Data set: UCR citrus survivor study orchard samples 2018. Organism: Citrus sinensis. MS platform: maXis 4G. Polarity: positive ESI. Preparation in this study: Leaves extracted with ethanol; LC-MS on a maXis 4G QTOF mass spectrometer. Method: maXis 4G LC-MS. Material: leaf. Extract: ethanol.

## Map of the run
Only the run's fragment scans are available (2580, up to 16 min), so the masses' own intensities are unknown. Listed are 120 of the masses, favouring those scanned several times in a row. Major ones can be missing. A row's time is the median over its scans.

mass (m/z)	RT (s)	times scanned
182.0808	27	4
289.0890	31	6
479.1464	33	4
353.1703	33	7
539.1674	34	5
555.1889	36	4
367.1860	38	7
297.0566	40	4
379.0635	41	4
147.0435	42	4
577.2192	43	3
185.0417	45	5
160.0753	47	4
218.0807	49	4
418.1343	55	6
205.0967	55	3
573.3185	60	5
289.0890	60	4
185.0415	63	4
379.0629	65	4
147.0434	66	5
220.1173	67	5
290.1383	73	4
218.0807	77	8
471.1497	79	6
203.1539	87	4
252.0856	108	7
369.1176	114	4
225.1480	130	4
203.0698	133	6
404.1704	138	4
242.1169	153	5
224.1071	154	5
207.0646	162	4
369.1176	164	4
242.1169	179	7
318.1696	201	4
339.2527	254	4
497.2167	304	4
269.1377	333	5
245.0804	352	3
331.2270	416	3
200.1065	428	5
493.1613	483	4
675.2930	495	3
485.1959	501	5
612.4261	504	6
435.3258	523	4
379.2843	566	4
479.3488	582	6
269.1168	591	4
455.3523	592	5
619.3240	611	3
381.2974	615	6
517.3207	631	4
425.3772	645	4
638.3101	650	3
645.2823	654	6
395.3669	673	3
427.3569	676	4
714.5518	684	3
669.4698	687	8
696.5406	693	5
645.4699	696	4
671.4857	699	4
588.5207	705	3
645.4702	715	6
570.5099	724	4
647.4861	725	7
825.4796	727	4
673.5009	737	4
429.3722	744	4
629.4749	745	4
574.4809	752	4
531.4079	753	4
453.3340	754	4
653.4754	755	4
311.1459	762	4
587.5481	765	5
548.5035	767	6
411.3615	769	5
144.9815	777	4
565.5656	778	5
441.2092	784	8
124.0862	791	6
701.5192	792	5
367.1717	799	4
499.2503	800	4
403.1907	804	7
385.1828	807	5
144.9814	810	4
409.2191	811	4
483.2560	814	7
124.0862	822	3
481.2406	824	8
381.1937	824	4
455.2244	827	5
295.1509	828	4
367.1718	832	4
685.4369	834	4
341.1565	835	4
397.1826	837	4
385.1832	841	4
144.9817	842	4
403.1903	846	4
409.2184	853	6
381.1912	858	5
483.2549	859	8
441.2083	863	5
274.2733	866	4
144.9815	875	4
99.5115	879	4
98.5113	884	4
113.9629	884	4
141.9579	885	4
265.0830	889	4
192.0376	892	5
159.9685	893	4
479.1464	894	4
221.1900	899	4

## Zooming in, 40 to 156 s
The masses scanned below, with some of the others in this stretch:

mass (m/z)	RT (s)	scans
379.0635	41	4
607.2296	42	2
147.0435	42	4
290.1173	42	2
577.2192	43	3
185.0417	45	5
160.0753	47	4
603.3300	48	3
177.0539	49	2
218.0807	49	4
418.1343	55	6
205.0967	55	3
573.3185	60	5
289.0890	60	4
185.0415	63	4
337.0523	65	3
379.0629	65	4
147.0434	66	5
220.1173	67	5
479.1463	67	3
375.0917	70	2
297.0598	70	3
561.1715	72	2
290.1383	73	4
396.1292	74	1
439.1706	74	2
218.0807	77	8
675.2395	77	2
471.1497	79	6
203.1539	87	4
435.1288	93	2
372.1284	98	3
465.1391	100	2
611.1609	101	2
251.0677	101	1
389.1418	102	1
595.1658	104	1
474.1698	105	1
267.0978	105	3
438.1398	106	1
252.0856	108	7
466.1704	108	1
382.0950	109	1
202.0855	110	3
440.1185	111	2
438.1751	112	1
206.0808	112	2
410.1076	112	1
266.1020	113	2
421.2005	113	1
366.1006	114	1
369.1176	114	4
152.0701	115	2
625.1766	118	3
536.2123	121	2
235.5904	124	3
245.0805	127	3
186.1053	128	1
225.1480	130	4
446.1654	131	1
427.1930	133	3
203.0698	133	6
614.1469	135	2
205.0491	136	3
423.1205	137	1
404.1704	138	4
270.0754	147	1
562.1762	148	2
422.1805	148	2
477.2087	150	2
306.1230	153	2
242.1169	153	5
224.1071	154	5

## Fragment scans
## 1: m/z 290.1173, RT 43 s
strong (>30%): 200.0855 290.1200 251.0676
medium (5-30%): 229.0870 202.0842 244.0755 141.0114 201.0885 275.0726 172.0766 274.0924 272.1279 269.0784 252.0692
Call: Mass differences fit C2H6O to 244.0755.

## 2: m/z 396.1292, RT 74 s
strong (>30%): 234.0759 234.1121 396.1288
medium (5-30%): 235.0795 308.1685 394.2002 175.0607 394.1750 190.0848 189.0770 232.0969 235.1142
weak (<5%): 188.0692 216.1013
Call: C18H22NO9+; most likely C18H21NO9 as [M+H]+. No structure assigned.
Assigned peaks:
  190.0848 = C11H12NO2+
  234.0759 = C12H12NO4+
  234.1121 = C13H16NO3+
  396.1288 = C18H22NO9+ (precursor)

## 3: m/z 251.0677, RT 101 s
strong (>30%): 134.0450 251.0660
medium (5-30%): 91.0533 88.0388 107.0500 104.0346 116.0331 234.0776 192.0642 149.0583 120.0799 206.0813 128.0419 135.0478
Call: Best ion formula, uncertain: C14H12NaO3+. A better scan would help confirm this. Some main peaks are unassigned, so the spectrum may be mixed.

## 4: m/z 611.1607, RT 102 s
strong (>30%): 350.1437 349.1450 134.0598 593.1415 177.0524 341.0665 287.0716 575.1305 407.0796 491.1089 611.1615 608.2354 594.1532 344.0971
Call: Unknown.

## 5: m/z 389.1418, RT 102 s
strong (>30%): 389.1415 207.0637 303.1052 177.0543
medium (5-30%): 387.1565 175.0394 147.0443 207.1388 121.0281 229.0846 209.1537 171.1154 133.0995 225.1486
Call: C15H26NaO10+; most likely C15H26O10 as [M+Na]+. No structure assigned. A better scan would help confirm this.
Assigned peaks:
  121.0281 = C7H5O2+
  133.0995 = C10H13+
  171.1154 = C13H15+
  177.0543 = C10H9O3+
  207.0637 = C11H11O4+
  229.0846 = C14H13O3+
  303.1052 = C13H19O8+
  389.1415 = C15H26NaO10+ (precursor)

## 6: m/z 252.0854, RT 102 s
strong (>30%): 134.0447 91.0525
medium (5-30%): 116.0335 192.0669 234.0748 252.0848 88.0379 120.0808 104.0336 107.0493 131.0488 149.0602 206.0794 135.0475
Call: C12H14NO5+; most likely C12H13NO5 as [M+H]+. No structure assigned. A better scan would help confirm this.
Assigned peaks:
  88.0379 = C3H6NO2+
  104.0336 = C3H6NO3+
  107.0493 = C7H7O+
  116.0335 = C4H6NO3+
  120.0808 = C8H10N+
  131.0488 = C9H7O+
  134.0447 = C4H8NO4+
  206.0794 = C11H12NO3+ (CH2O2 lost)
  234.0748 = C12H12NO4+ (H2O lost)
  252.0848 = C12H14NO5+ (precursor)
Possible structures for C12H13NO5 [M+H]+ (probability):
  n-carboxyacetyl-d-phenylalanine, O=C(O)CC(=O)NC(Cc1ccccc1)C(=O)O: 0.31
  something else: 0.69

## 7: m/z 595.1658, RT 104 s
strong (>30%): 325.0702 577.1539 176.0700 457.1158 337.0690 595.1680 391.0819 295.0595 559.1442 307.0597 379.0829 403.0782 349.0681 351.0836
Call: Mass differences fit H2O to 577.1539, 2 H2O to 559.1442.

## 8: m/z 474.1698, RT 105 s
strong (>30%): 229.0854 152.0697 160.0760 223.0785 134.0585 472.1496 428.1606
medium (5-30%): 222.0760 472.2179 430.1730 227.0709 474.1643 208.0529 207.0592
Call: By mass alone: 152.0697 C8H10NO2+.

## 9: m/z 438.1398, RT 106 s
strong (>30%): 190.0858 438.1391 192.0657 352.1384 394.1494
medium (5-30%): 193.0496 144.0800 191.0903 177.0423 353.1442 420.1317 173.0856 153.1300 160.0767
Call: Mass differences fit CO2 to 394.1494, C3H2O3 to 352.1384. By mass alone: 144.0800 C10H10N+.

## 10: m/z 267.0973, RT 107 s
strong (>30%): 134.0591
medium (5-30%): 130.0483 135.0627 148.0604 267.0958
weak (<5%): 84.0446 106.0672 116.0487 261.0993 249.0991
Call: C12H15N2O5+; most likely C12H14N2O5 as [M+H]+. No structure assigned. Likely class: Carboxylic acids and derivatives.
Assigned peaks:
  84.0446 = C4H6NO+
  130.0483 = C5H8NO3+
  134.0591 = C8H8NO+
  148.0604 = C5H10NO4+
  267.0958 = C12H15N2O5+ (precursor)
Possible structures for C12H14N2O5 [M+H]+ (probability):
  CNc1ccccc1C(=O)NC(CC(=O)O)C(=O)O (in silico): 0.21
  something else: 0.79

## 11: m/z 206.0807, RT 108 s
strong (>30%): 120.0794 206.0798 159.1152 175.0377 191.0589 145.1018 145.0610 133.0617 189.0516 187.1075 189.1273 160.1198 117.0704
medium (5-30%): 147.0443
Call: Ion formula C11H12NO3+; adduct and structure open. Possibly formed in the source.

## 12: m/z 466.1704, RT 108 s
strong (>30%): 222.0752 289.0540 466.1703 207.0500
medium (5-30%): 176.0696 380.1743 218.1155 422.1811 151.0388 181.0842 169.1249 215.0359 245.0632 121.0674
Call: Best ion formula, uncertain: C22H28NO10+.
Assigned peaks:
  151.0388 = C8H7O3+
  176.0696 = C10H10NO2+
  181.0842 = C10H13O3+
  218.1155 = C13H16NO2+
  222.0752 = C11H12NO4+
  245.0632 = C10H13O7+
  289.0540 = C11H13O9+
  466.1703 = C22H28NO10+ (precursor)

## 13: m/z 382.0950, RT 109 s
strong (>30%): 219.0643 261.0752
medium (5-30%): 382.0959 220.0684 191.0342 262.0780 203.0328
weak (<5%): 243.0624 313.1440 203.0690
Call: Best ion formula, uncertain: C17H20NO7S+.
Assigned peaks:
  203.0328 = C11H7O4+
  219.0643 = C12H11O4+
  261.0752 = C14H13O5+
  382.0959 = C17H20NO7S+ (precursor)

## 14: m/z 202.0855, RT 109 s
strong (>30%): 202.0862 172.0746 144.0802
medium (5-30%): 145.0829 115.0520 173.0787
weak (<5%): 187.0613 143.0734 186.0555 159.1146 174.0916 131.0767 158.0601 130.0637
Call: Best ion formula, uncertain: C12H12NO2+. A better scan would help confirm this.
Assigned peaks:
  144.0802 = C10H10N+ (C2H2O2 lost)
  158.0601 = C10H8NO+ (C2H4O lost)
  172.0746 = C11H10NO+ (CH2O lost)
  202.0862 = C12H12NO2+ (precursor)

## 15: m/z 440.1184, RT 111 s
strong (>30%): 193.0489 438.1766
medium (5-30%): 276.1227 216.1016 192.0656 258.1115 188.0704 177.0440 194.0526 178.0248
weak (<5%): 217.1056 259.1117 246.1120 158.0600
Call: C19H22NO11+; most likely C19H21NO11 as [M+H]+. No structure assigned. Likely class: Organooxygen compounds. A better scan would help confirm this.
Assigned peaks:
  158.0600 = C10H8NO+
  188.0704 = C11H10NO2+
  193.0489 = C10H9O4+
  216.1016 = C13H14NO2+
  246.1120 = C14H16NO3+
  258.1115 = C15H16NO3+
  276.1227 = C15H18NO4+

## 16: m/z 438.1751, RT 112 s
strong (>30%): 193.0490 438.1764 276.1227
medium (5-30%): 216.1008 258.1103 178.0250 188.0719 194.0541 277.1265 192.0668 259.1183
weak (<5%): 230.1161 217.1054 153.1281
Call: Mass differences fit C6H10O5 to 276.1227, C6H12O6 to 258.1103.

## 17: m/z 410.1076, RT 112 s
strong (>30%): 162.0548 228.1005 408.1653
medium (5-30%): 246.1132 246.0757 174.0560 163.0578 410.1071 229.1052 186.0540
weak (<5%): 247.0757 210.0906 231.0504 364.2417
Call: C18H20NO10+; most likely C18H19NO10 as [M+H]+. No structure assigned.
Assigned peaks:
  162.0548 = C9H8NO2+
  186.0540 = C11H8NO2+
  210.0906 = C14H12NO+
  228.1005 = C14H14NO2+
  246.0757 = C13H12NO4+
  410.1071 = C18H20NO10+ (precursor)
Possible structures for C18H19NO10 [M+H]+ (probability):
  O=C(O)CC(=O)OCC1OC(Oc2cccc3ccc(O)nc23)C(O)C(O)C1O (in silico): 0.12
  something else: 0.88

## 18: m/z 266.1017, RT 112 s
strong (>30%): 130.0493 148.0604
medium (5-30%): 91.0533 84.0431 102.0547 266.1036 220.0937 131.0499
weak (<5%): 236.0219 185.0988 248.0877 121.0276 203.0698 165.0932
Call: Likely N-Phenylacetylglutamic acid, O=C(O)CCC(NC(=O)Cc1ccccc1)C(=O)O (C13H15NO5, [M+H]+). Likely class: Carboxylic acids and derivatives.
Assigned peaks:
  84.0431 = C4H6NO+
  91.0533 = C7H7+ benzyl/tropylium
  102.0547 = C4H8NO2+
  130.0493 = C5H8NO3+
  148.0604 = C5H10NO4+
Possible structures for C13H15NO5 [M+H]+ (probability):
  N-Phenylacetylglutamic acid, O=C(O)CCC(NC(=O)Cc1ccccc1)C(=O)O: 0.82
  something else: 0.18

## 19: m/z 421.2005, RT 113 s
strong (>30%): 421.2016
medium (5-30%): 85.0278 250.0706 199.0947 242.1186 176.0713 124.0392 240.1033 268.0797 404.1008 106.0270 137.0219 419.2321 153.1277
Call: By mass alone: 124.0392 C6H6NO2+, 85.0278 C4H5O2+.

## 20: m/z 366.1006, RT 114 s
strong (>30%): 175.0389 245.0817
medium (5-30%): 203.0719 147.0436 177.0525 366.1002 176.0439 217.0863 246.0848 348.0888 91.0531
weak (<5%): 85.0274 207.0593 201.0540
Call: Best ion formula, uncertain: C17H20NO6S+. A better scan would help confirm this.
Assigned peaks:
  85.0274 = C4H5O2+
  91.0531 = C7H7+
  147.0436 = C9H7O2+
  175.0389 = C10H7O3+
  348.0888 = C17H18NO5S+ (H2O lost)
  366.1002 = C17H20NO6S+ (precursor)

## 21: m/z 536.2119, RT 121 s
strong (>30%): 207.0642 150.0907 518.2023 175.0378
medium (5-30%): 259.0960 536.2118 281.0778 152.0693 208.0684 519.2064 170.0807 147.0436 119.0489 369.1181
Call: C26H34NO11+; most likely C26H33NO11 as [M+H]+. No structure assigned. Likely class: Cinnamic acids and derivatives.
Assigned peaks:
  119.0489 = C8H7O+
  147.0436 = C9H7O2+
  150.0907 = C9H12NO+
  152.0693 = C8H10NO2+
  170.0807 = C8H12NO3+
  175.0378 = C10H7O3+
  207.0642 = C11H11O4+
  259.0960 = C15H15O4+
  536.2118 = C26H34NO11+ (precursor)
Possible structures for C26H33NO11 [M+H]+ (probability):
  CNCC(O)c1ccc(OC2OC(COC(=O)C=Cc3cc(OC)c(O)c(OC)c3)C(O)C(O)C2O)cc1 (in silico): 0.14
  something else: 0.86

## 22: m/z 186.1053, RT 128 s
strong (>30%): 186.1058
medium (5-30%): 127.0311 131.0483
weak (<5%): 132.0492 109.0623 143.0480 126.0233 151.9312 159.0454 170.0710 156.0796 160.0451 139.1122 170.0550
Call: Ion formula C8H16N3S+; adduct and structure open. Possibly formed in the source.
Assigned peaks:
  109.0623 = C5H7N3+•
  127.0311 = C5H7N2S+ (C3H9N lost)
  186.1058 = C8H16N3S+ (precursor)

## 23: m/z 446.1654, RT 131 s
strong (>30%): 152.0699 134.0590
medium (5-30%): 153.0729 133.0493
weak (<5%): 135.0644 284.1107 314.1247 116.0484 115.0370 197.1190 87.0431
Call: C19H28NO11+; most likely C19H27NO11 as [M+H]+. No structure assigned.
Assigned peaks:
  133.0493 = C5H9O4+
  134.0590 = C8H8NO+
  152.0699 = C8H10NO2+
Possible structures for C19H27NO11 [M+H]+ (probability):
  Lucuminamide, NC(=O)C(OC1OC(COC2OCC(O)C(O)C2O)C(O)C(O)C1O)c1ccccc1: 0.07
  CNc1ccccc1C(=O)OC1OC(COC2OCC(O)C(O)C2O)C(O)C(O)C1O (in silico): 0.05
  CNc1ccccc1C(=O)OC1OC(COC2OCC(O)(CO)C2O)C(O)C(O)C1O (in silico): 0.03
  something else: 0.85

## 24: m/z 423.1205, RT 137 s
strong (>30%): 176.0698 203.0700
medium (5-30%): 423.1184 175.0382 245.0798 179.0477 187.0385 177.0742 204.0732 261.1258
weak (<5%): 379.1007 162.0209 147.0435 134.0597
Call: Ranked ion formulas (unconfirmed): C19H23N2O7S+, score 0.63. If right, neutral C19H22N2O7S, [M+H]+. If C19H23N2O7S+: assigned product ions: 203.0700 C12H11O3+, 187.0385 C11H7O3+, 176.0698 C10H10NO2+, 175.0382 C10H7O3+.

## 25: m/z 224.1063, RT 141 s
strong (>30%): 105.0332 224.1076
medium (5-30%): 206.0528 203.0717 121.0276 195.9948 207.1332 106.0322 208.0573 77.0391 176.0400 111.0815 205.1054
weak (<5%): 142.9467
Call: Ion formula C15H14NO+; adduct and structure open. Possibly formed in the source.
Assigned peaks:
  77.0391 = C6H5+
  105.0332 = C7H5O+
  224.1076 = C15H14NO+ (precursor)

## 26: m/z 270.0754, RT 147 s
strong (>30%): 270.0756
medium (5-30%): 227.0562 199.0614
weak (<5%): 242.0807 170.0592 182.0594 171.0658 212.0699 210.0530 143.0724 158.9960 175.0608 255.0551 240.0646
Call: C15H12NO4+; most likely C15H11NO4 as [M+H]+. No structure assigned.
Assigned peaks:
  143.0724 = C10H9N+•
  170.0592 = C11H8NO+
  182.0594 = C12H8NO+ (C3H4O3 lost)
  199.0614 = C12H9NO2+•
  210.0530 = C13H8NO2+ (C2H4O2 lost)
  212.0699 = C13H10NO2+ (C2H2O2 lost)
  227.0562 = C13H9NO3+•
  240.0646 = C14H10NO3+ (CH2O lost)
  242.0807 = C14H12NO3+ (CO lost)
  270.0756 = C15H12NO4+ (precursor)
Possible structures for C15H11NO4 [M+H]+ (probability):
  2-methoxy-5-methyl-10H-acridine-1,4,9-trione, COC1=CC(=O)c2[nH]c3c(C)cccc3c(=O)c2C1=O: 0.08
  COC1=CC(=O)c2c(c(=O)c3ccccc3n2C)C1=O (in silico): 0.05
  something else: 0.87

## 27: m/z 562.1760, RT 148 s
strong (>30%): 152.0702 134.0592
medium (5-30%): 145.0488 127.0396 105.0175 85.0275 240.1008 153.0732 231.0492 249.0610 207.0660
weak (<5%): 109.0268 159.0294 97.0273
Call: C23H32NO15+; most likely C23H31NO15 as [M+H]+. No structure assigned.
Assigned peaks:
  85.0275 = C4H5O2+
  105.0175 = C3H5O4+
  134.0592 = C8H8NO+
  145.0488 = C6H9O4+
  152.0702 = C8H10NO2+
  231.0492 = C9H11O7+
  240.1008 = C15H14NO2+

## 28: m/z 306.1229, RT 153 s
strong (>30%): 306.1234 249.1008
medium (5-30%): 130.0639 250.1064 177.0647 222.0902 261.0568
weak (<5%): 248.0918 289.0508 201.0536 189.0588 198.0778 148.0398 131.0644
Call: C18H16N3O2+; most likely C18H15N3O2 as [M+H]+. No structure assigned.
Assigned peaks:
  130.0639 = C9H8N+
  177.0647 = C9H9N2O2+
  222.0902 = C15H12NO+ (C3H4N2O lost)
  249.1008 = C16H13N2O+ (C2H3NO lost)
  306.1234 = C18H16N3O2+ (precursor)

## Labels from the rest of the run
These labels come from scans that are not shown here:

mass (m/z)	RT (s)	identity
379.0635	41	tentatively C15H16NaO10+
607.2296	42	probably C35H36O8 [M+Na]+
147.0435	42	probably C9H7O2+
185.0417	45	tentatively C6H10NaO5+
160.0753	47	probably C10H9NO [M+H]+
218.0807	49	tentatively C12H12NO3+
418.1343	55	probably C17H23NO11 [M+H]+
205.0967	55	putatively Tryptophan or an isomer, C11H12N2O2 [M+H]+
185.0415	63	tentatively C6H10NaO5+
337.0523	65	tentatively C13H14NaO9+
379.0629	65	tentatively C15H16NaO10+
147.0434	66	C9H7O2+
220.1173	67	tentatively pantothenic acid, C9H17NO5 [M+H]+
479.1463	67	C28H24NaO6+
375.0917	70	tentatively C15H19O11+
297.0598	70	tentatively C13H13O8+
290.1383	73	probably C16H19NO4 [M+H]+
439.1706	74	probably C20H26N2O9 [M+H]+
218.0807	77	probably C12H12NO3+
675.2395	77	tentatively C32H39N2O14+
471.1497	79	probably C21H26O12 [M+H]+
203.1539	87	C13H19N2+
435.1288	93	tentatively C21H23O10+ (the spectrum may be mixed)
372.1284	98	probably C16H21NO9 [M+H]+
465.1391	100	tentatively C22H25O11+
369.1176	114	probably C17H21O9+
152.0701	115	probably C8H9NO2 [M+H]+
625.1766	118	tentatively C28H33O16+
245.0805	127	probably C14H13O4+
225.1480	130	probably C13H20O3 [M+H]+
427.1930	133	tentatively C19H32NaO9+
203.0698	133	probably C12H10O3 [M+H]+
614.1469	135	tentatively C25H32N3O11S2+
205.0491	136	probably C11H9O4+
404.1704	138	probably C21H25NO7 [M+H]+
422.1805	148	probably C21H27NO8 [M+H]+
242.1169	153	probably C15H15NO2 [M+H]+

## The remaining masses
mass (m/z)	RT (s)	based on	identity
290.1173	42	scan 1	not assigned
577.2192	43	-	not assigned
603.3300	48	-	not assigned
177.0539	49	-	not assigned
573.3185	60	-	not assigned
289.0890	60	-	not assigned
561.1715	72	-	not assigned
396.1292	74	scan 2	probably C18H21NO9 [M+H]+
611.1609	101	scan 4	not assigned
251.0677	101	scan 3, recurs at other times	tentatively C14H12NaO3+ (the spectrum may be mixed) (perhaps background, or a peak's tail)
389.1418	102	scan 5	probably C15H26O10 [M+Na]+
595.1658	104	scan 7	not assigned
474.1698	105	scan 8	not assigned
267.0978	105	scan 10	probably C12H14N2O5 [M+H]+
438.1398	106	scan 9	not assigned
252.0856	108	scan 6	probably C12H13NO5 [M+H]+
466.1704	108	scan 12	tentatively C22H28NO10+
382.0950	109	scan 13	tentatively C17H20NO7S+
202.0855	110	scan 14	tentatively C12H12NO2+
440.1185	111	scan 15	probably C19H21NO11 [M+H]+
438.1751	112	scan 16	not assigned
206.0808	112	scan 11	probably C11H12NO3+
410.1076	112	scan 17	probably C18H19NO10 [M+H]+
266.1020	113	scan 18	likely N-Phenylacetylglutamic acid, C13H15NO5 [M+H]+
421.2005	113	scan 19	not assigned
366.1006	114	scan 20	tentatively C17H20NO6S+
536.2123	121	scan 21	probably C26H33NO11 [M+H]+
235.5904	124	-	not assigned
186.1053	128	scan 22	probably C8H16N3S+
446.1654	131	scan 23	probably C19H27NO11 [M+H]+
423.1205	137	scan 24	not assigned
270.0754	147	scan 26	probably C15H11NO4 [M+H]+
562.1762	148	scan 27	probably C23H31NO15 [M+H]+
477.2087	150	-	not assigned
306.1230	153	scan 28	probably C18H15N3O2 [M+H]+
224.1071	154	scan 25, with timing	probably [M+H-H2O]+ of the molecule that gives 242.1169 (C15H15NO2)

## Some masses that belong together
- At 153 s, 2 masses probably come from one molecule, C15H15NO2: 242.1169 [M+H]+ and 224.1071 [M+H-H2O]+.